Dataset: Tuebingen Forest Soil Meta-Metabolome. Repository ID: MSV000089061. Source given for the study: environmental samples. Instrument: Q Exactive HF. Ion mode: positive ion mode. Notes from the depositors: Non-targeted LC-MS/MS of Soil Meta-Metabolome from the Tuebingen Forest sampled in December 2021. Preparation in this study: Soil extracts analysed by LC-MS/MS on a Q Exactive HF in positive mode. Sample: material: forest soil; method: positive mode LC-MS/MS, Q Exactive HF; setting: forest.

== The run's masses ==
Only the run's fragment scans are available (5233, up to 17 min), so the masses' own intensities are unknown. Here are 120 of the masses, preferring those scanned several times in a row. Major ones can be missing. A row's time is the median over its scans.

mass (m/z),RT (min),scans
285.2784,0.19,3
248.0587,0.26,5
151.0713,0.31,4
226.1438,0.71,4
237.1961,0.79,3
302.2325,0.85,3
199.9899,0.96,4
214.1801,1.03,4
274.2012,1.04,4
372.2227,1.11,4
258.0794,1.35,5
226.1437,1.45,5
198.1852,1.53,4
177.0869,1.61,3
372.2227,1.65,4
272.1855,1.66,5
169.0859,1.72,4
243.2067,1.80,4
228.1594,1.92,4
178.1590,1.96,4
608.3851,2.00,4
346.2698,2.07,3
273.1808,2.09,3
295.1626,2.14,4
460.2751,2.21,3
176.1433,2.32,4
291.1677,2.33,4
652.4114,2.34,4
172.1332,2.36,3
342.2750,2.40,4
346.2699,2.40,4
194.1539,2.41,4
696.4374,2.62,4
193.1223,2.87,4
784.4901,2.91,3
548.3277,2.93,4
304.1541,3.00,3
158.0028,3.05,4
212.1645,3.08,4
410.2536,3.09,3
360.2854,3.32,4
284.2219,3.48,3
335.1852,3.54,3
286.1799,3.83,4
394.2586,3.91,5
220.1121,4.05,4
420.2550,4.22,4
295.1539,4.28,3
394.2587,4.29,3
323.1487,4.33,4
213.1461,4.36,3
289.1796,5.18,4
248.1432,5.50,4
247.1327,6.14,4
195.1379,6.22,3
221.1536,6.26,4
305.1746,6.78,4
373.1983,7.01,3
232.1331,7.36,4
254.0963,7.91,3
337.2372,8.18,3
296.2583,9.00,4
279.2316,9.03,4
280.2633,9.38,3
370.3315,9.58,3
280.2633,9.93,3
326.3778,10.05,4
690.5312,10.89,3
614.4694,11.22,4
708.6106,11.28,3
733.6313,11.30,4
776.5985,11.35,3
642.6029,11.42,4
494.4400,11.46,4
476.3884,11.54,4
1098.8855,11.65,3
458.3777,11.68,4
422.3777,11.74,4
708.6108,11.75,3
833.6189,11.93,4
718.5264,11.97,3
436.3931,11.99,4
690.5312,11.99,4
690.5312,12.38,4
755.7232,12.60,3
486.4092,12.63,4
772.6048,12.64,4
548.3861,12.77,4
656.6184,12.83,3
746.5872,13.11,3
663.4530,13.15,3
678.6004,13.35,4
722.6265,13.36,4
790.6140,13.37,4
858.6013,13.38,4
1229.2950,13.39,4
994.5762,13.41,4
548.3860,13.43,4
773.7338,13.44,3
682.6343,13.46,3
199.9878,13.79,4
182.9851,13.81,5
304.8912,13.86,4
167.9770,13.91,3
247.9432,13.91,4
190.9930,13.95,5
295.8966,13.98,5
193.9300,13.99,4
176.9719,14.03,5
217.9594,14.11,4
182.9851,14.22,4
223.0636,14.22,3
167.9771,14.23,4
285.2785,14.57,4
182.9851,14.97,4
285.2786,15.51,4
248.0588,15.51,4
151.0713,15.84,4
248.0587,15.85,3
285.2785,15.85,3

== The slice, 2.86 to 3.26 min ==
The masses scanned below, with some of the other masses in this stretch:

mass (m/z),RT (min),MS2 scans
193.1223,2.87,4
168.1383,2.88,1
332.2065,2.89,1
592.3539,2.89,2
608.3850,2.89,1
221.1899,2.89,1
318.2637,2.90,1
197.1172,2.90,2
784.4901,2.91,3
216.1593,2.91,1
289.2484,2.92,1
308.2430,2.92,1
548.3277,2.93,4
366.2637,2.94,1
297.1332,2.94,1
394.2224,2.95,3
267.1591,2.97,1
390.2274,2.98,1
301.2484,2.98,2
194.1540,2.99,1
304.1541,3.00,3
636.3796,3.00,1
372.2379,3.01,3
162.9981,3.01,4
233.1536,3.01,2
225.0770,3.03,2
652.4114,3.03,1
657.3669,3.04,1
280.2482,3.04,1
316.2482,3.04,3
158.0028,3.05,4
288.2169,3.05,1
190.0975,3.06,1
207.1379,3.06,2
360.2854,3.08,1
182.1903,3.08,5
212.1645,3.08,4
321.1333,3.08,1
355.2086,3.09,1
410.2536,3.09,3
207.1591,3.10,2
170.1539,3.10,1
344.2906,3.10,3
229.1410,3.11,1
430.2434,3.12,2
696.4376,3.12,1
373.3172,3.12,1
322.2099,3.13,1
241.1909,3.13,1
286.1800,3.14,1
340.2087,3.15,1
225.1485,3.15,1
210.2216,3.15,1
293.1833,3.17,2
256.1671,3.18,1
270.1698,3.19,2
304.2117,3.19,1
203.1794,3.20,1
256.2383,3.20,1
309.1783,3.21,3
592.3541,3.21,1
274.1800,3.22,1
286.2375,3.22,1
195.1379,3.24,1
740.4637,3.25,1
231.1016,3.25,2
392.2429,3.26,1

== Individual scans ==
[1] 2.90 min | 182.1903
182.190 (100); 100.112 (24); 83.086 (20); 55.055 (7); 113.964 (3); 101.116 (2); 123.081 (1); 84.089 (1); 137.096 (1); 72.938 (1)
Composition C12H24N+; not identified further. Estimated probability 1.00.
Fragment ions: 55.055: C4H7+ | 83.086: C6H11+ loss of C6H13N | 100.112: C6H14N+ loss of C6H10 | 182.190: C12H24N+ precursor

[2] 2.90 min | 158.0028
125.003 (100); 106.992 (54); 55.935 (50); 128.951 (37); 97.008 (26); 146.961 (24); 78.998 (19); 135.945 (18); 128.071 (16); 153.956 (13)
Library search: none. No confident formula.

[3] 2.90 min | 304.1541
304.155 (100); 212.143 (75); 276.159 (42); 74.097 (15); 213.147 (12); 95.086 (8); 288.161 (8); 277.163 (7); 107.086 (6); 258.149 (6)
Composition C17H22NO4+; not identified further. Estimated probability 0.98.
Fragment ions: 74.097: C4H12N+ | 95.086: C7H11+ | 107.086: C8H11+ | 212.143: C15H18N+ loss of C2H4O4 | 258.149: C16H20NO2+ loss of CH2O2 | 276.159: C16H22NO3+ loss of CO | 304.155: C17H22NO4+ precursor

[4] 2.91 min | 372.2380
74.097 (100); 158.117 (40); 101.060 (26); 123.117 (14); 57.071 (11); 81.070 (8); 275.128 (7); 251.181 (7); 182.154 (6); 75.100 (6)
Ion formula probably C19H34NO6+. This scan alone may not settle the call. Estimated probability 0.71.
Fragment ions: 57.071: C4H9+ | 74.097: C4H12N+ | 81.070: C6H9+ | 101.060: C5H9O2+ | 123.117: C9H15+ | 158.117: C8H16NO2+ | 182.154: C11H20NO+

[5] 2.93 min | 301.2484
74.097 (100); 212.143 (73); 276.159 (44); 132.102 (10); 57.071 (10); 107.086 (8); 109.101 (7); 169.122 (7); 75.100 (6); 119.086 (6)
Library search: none. No confident formula. Low-mass fragments fit 169.122 C10H17O2+, 132.102 C6H14NO2+, 109.101 C8H13+, 74.097 C4H12N+.

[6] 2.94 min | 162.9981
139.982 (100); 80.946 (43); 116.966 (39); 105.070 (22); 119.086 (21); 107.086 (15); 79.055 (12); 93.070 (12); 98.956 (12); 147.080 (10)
Likely inorganic or metal-containing ion. This scan alone may not settle the call. Estimated probability 0.78.

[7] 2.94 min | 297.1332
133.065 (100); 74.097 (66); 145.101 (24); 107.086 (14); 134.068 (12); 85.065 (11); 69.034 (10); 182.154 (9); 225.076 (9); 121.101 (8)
Ion C15H21O6+, likely [M+H]+ of C15H20O6; structure open. Estimated probability 0.80.
Fragment ions: 69.034: C4H5O+ | 85.065: C5H9O+ | 107.086: C8H11+ | 133.065: C9H9O+ | 225.076: C11H13O5+ loss of C4H8O

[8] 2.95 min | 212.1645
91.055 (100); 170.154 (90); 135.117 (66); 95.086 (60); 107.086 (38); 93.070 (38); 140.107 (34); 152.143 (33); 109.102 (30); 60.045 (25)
Composition C12H22NO2+; not identified further. Estimated probability 1.00.
Fragment ions: 60.045: C2H6NO+ | 91.055: C7H7+ | 93.070: C7H9+ | 95.086: C7H11+ | 107.086: C8H11+ | 109.102: C8H13+ | 135.117: C10H15+ loss of C2H7NO2 | 140.107: C8H14NO+ loss of C4H8O | 152.143: C10H18N+ loss of C2H4O2 | 170.154: C10H20NO+ loss of C2H2O

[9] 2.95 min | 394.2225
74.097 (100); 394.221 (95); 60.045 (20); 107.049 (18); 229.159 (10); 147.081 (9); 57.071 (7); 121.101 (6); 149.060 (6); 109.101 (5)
Ion formula probably C21H32NO6+. Estimated probability 0.77.
Fragment ions: 57.071: C4H9+ | 60.045: C2H6NO+ | 74.097: C4H12N+ | 107.049: C7H7O+ | 109.101: C8H13+ | 147.081: C10H11O+ | 149.060: C9H9O2+ | 229.159: C16H21O+ | 394.221: C21H32NO6+ precursor

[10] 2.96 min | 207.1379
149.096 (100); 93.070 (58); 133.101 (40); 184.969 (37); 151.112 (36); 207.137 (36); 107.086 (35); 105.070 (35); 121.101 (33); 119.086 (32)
Composition C13H19O2+; not identified further. Estimated probability 1.00.
Fragment ions: 93.070: C7H9+ | 105.070: C8H9+ | 107.086: C8H11+ | 119.086: C9H11+ loss of C4H8O2 | 149.096: C10H13O+ loss of C3H6O | 151.112: C10H15O+ loss of C3H4O | 207.137: C13H19O2+ precursor

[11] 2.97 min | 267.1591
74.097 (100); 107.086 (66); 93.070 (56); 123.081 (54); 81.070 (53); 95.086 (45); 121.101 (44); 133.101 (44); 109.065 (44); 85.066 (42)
Composition C15H23O4+; not identified further. Estimated probability 0.99.
Fragment ions: 81.070: C6H9+ | 85.066: C5H9O+ | 93.070: C7H9+ | 95.086: C7H11+ | 107.086: C8H11+ | 109.065: C7H9O+ | 123.081: C8H11O+

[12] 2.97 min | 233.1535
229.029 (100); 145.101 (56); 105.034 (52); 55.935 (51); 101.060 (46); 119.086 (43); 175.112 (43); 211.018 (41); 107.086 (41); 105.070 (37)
Ion C15H21O2+, likely [M+H]+ of C15H20O2; structure open. Estimated probability 0.85.
Fragment ions: 101.060: C5H9O2+ | 105.034: C7H5O+ | 105.070: C8H9+ | 107.086: C8H11+ | 119.086: C9H11+ | 175.112: C12H15O+ loss of C3H6O

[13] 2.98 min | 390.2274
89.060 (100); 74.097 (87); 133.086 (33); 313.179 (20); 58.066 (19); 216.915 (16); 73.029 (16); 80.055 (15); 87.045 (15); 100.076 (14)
Ion formula probably C22H32NO5+. Estimated probability 0.79.
Fragment ions: 73.029: C3H5O2+ | 87.045: C4H7O2+

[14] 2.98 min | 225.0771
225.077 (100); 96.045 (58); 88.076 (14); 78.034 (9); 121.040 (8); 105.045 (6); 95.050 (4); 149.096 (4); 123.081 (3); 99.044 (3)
Ion C12H9N4O+, likely [M+H]+ of C12H8N4O; structure open.

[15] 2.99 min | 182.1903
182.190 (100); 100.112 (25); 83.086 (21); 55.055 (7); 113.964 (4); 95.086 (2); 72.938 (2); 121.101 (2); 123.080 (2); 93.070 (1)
Composition C12H24N+; not identified further. Estimated probability 1.00.
Fragment ions: 55.055: C4H7+ | 83.086: C6H11+ loss of C6H13N | 93.070: C7H9+ | 95.086: C7H11+ loss of C5H13N | 100.112: C6H14N+ loss of C6H10 | 182.190: C12H24N+ precursor

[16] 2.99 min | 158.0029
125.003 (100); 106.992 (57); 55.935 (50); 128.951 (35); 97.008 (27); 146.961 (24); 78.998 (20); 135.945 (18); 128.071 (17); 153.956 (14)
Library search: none. No confident formula.

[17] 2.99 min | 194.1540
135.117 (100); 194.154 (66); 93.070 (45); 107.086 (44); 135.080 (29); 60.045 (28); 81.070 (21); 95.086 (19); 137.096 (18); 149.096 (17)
Composition C12H20NO+; not identified further. Estimated probability 0.99.
Fragment ions: 60.045: C2H6NO+ | 81.070: C6H9+ | 93.070: C7H9+ | 95.086: C7H11+ loss of C5H9NO | 107.086: C8H11+ loss of C4H9NO | 135.080: C9H11O+ loss of C3H9N | 135.117: C10H15+ loss of C2H5NO | 137.096: C9H13O+ loss of C3H7N | 149.096: C10H13O+ loss of C2H7N | 194.154: C12H20NO+ precursor

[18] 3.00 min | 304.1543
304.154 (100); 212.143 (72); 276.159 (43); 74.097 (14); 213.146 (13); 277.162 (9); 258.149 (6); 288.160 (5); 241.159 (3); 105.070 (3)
Composition C17H22NO4+; not identified further. Estimated probability 0.98.
Fragment ions: 74.097: C4H12N+ | 105.070: C8H9+ | 212.143: C15H18N+ loss of C2H4O4 | 258.149: C16H20NO2+ loss of CH2O2 | 276.159: C16H22NO3+ loss of CO | 304.154: C17H22NO4+ precursor

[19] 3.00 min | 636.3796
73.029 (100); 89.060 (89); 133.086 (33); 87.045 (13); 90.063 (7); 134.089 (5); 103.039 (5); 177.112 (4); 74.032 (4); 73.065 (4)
Ion C27H58NO15+, likely [M+NH4]+ of C27H54O15; structure open. Estimated probability 0.98.
Structure candidates for C27H54O15 [M+NH4]+, most likely first: O=C(O)CCOCCOCCOCCOCCOCCOCCOCCOCCOCCOCCOCCOCCO, p=0.16 | O=COCCOCCOCCOCCOCCOCCOCCOCCOCCOCCOCCOCCOCCO (in silico), p=0.11 | COC(=O)COCCOCCOCCOCCOCCOCCOCCOCCOCCOCCOCCOCCO, p=0.07 | not listed, p=0.66
Fragment ions: 73.029: C3H5O2+ | 87.045: C4H7O2+ | 89.060: C4H9O2+ | 103.039: C4H7O3+ | 177.112: C8H17O4+

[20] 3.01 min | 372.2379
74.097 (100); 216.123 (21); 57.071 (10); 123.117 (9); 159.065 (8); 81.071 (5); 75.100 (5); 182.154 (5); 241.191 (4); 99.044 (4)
Ion formula probably C19H34NO6+. Estimated probability 0.72.
Fragment ions: 57.071: C4H9+ | 74.097: C4H12N+ | 81.071: C6H9+ | 99.044: C5H7O2+ | 123.117: C9H15+ | 159.065: C7H11O4+ | 182.154: C11H20NO+ | 216.123: C10H18NO4+

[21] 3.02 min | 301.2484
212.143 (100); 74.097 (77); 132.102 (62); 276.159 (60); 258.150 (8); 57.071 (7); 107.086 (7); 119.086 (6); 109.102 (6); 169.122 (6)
Ion formula probably C16H33N2O3+. Another ion of the same compound would help confirm this. Some main peaks are unassigned, so the spectrum may be mixed.

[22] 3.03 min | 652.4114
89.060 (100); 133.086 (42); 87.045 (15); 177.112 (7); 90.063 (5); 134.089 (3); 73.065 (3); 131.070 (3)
[M+NH4]+ of C28H58O15. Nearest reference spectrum HO-PEG14-OH, OCCOCCOCCOCCOCCOCCOCCOCCOCCOCCOCCOCCOCCOCCO; the fit is partial, so an isomer is as likely.
Fragment ions: 73.065: C4H9O+ | 87.045: C4H7O2+ | 89.060: C4H9O2+ | 131.070: C6H11O3+ | 177.112: C8H17O4+

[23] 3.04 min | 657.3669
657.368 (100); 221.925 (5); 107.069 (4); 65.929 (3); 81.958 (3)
Appears at about the same time as scan 22, and the two masses fit one molecule, C28H58O15, as [M+NH4]+ there and [M+Na]+ here. The ion is then C28H58NaO15+.

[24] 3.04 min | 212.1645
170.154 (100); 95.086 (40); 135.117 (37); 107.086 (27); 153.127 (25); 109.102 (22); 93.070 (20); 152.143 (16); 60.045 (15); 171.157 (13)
Ion C12H22NO2+, likely [M+H]+ of C12H21NO2; structure open. Estimated probability 0.83.
Fragment ions: 60.045: C2H6NO+ | 93.070: C7H9+ | 95.086: C7H11+ | 107.086: C8H11+ | 109.102: C8H13+ | 135.117: C10H15+ loss of C2H7NO2 | 152.143: C10H18N+ loss of C2H4O2 | 153.127: C10H17O+ loss of C2H5NO | 170.154: C10H20NO+ loss of C2H2O

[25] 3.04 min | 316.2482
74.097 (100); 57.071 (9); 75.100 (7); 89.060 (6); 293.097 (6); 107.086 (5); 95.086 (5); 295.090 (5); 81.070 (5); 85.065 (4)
Ion formula probably C17H34NO4+. Estimated probability 0.64.
Fragment ions: 57.071: C4H9+ | 81.070: C6H9+ | 95.086: C7H11+ | 107.086: C8H11+

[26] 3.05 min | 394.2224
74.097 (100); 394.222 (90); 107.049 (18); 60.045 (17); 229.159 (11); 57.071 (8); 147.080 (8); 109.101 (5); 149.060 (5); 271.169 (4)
Ion formula probably C21H32NO6+. Estimated probability 0.77.
Fragment ions: 57.071: C4H9+ | 60.045: C2H6NO+ | 74.097: C4H12N+ | 107.049: C7H7O+ | 109.101: C8H13+ | 147.080: C10H11O+ | 149.060: C9H9O2+ | 229.159: C16H21O+ | 271.169: C18H23O2+ | 394.222: C21H32NO6+ precursor

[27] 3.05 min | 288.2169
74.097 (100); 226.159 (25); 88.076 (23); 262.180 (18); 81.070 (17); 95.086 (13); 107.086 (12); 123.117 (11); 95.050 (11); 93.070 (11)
Ion formula probably C15H30NO4+. Estimated probability 0.89.
Fragment ions: 74.097: C4H12N+ | 81.070: C6H9+ | 88.076: C4H10NO+ | 93.070: C7H9+ | 95.050: C6H7O+ | 95.086: C7H11+ | 107.086: C8H11+ | 123.117: C9H15+

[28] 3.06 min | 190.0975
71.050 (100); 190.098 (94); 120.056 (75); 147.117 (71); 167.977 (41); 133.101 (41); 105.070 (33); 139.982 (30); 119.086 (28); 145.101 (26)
Ion C10H12N3O+, likely [M+H]+ of C10H11N3O; structure open. Estimated probability 0.78.
Fragment ions: 71.050: C4H7O+ | 105.070: C8H9+ loss of C2H3N3O | 119.086: C9H11+ loss of CHN3O | 120.056: C6H6N3+ loss of C4H6O | 190.098: C10H12N3O+ precursor

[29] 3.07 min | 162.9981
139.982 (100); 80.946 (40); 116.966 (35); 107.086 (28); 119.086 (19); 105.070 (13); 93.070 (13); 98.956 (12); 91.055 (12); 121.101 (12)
Likely inorganic or metal-containing ion. This scan alone may not settle the call. Estimated probability 0.78.

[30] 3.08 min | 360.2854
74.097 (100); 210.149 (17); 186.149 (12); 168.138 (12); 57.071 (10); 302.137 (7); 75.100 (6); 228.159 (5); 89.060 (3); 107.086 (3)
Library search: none. Candidate ion formulas, none certain: C18H38N3O4+, score 0.38. Low-mass fragments fit 168.138 C10H18NO+, 74.097 C4H12N+.

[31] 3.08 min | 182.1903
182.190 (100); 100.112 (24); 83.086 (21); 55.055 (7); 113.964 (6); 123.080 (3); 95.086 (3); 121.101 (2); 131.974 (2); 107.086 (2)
Composition C12H24N+; not identified further. Estimated probability 1.00. Class: Organonitrogen compounds.
Fragment ions: 55.055: C4H7+ | 83.086: C6H11+ loss of C6H13N | 95.086: C7H11+ loss of C5H13N | 100.112: C6H14N+ loss of C6H10 | 182.190: C12H24N+ precursor

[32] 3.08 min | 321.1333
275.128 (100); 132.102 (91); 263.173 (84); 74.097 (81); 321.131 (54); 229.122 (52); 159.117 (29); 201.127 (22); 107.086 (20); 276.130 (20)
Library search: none. No confident formula. Mass differences fit CH2O2 to 275.128. Low-mass fragments fit 132.102 C6H14NO2+, 107.086 C8H11+, 74.097 C4H12N+.

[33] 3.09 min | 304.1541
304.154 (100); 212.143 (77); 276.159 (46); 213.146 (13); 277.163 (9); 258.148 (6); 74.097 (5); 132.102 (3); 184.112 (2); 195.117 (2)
Composition C17H22NO4+; not identified further. Estimated probability 0.98.
Fragment ions: 74.097: C4H12N+ | 132.102: C6H14NO2+ | 212.143: C15H18N+ loss of C2H4O4 | 258.148: C16H20NO2+ loss of CH2O2 | 276.159: C16H22NO3+ loss of CO | 304.154: C17H22NO4+ precursor

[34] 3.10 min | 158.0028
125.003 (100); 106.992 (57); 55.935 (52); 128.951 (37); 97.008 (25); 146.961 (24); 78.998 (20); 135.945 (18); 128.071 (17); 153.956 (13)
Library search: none. No confident formula.

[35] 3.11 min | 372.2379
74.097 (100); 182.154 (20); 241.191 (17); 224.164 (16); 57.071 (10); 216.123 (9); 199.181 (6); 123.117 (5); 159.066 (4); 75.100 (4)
Ion formula probably C19H34NO6+. Estimated probability 0.72.
Fragment ions: 57.071: C4H9+ | 74.097: C4H12N+ | 123.117: C9H15+ | 159.066: C7H11O4+ | 182.154: C11H20NO+ | 216.123: C10H18NO4+ | 224.164: C13H22NO2+

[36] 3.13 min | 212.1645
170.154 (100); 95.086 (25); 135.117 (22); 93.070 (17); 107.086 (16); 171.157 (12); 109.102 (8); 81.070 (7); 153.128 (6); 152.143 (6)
Ion C12H22NO2+, likely [M+H]+ of C12H21NO2; structure open. Estimated probability 0.84.
Fragment ions: 81.070: C6H9+ | 93.070: C7H9+ | 95.086: C7H11+ | 107.086: C8H11+ | 109.102: C8H13+ | 135.117: C10H15+ loss of C2H7NO2 | 152.143: C10H18N+ loss of C2H4O2 | 153.128: C10H17O+ loss of C2H5NO | 170.154: C10H20NO+ loss of C2H2O

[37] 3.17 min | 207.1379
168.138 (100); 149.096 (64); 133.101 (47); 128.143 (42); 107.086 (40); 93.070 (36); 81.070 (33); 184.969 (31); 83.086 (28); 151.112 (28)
Ion C13H19O2+, likely [M+H]+ of C13H18O2; structure open. Estimated probability 0.84.
Fragment ions: 81.070: C6H9+ | 83.086: C6H11+ | 93.070: C7H9+ | 107.086: C8H11+ | 149.096: C10H13O+ loss of C3H6O | 151.112: C10H15O+ loss of C3H4O

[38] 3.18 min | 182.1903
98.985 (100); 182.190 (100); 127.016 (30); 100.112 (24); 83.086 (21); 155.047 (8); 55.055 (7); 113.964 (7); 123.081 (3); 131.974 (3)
Composition C12H24N+; not identified further.

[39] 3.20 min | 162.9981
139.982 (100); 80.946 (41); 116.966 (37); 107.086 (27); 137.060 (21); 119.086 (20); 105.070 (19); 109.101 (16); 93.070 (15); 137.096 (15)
Likely inorganic or metal-containing ion. This scan alone may not settle the call. Estimated probability 0.78.

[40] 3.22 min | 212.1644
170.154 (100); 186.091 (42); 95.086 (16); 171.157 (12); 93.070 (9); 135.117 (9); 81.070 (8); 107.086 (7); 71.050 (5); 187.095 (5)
Ion C12H22NO2+, likely [M+H]+ of C12H21NO2; structure open. Estimated probability 0.82.
Fragment ions: 71.050: C4H7O+ | 81.070: C6H9+ | 93.070: C7H9+ | 95.086: C7H11+ | 107.086: C8H11+ | 135.117: C10H15+ loss of C2H7NO2 | 170.154: C10H20NO+ loss of C2H2O

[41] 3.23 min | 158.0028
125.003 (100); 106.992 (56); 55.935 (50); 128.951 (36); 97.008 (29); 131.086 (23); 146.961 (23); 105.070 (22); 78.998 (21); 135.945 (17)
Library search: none. No confident formula.

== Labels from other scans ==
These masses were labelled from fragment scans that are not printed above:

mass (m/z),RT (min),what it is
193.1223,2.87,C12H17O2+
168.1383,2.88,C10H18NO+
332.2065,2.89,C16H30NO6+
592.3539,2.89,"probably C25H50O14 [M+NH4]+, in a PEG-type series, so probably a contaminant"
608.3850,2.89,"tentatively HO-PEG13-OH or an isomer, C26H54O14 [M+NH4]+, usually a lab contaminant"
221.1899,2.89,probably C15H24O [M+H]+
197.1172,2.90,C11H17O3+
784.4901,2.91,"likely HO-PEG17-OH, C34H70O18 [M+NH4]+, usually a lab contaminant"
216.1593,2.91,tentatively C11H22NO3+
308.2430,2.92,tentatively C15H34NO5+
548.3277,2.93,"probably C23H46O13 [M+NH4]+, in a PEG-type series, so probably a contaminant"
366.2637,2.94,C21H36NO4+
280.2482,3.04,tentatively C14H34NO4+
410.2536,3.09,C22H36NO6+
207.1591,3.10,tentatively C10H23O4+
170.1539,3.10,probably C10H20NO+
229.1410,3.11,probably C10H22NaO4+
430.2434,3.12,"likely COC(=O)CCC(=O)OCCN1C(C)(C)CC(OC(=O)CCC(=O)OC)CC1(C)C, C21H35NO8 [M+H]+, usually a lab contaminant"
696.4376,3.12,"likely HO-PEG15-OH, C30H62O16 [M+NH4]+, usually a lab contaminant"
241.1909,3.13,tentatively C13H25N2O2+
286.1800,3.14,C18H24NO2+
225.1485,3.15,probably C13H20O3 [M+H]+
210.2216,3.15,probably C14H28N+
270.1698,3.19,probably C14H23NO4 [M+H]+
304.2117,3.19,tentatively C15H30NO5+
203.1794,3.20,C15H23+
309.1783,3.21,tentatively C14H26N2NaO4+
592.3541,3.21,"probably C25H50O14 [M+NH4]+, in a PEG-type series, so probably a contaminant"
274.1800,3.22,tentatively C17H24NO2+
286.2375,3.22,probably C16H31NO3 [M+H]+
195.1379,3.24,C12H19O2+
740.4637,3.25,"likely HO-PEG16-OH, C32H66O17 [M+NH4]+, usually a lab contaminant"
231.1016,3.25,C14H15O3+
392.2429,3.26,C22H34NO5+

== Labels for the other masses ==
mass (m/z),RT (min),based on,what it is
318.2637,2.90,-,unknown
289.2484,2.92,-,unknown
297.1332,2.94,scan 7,probably C15H20O6 [M+H]+
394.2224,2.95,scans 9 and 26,tentatively C21H32NO6+
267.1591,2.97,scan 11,C15H23O4+
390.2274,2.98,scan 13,tentatively C22H32NO5+
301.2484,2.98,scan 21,tentatively C16H33N2O3+ (the spectrum may be mixed)
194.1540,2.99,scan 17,C12H20NO+
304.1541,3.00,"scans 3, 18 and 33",C17H22NO4+
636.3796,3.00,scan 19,probably C27H54O15 [M+NH4]+
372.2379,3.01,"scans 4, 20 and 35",tentatively C19H34NO6+
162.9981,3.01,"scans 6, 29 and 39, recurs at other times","probably an inorganic or metal-containing ion (perhaps background, or a peak's tail)"
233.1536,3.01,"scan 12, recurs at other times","probably C15H20O2 [M+H]+ (perhaps background, or a peak's tail)"
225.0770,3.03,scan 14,probably C12H8N4O [M+H]+
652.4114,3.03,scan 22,"tentatively HO-PEG14-OH or an isomer, C28H58O15 [M+NH4]+, usually a lab contaminant"
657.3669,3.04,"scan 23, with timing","probably [M+Na]+ of the molecule that gives 652.4114 (tentatively HO-PEG14-OH or an isomer), usually a lab contaminant"
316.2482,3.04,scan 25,tentatively C17H34NO4+
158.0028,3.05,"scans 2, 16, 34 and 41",unknown
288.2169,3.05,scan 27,tentatively C15H30NO4+
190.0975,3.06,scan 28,probably C10H11N3O [M+H]+
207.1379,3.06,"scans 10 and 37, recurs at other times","probably C13H18O2 [M+H]+ (perhaps background, or a peak's tail)"
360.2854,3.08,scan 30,unknown
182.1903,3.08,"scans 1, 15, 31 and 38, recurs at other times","C12H24N+ (perhaps background, or a peak's tail)"
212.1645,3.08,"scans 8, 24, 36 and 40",probably C12H21NO2 [M+H]+
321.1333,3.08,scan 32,unknown
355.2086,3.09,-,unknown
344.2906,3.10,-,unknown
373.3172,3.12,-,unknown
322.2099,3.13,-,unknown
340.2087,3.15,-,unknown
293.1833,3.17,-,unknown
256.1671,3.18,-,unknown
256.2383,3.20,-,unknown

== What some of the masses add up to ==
- At 3.03 min, 2 masses probably come from one molecule, tentatively HO-PEG14-OH or an isomer (C28H58O15), usually a lab contaminant: 652.4114 [M+NH4]+ and 657.3669 [M+Na]+.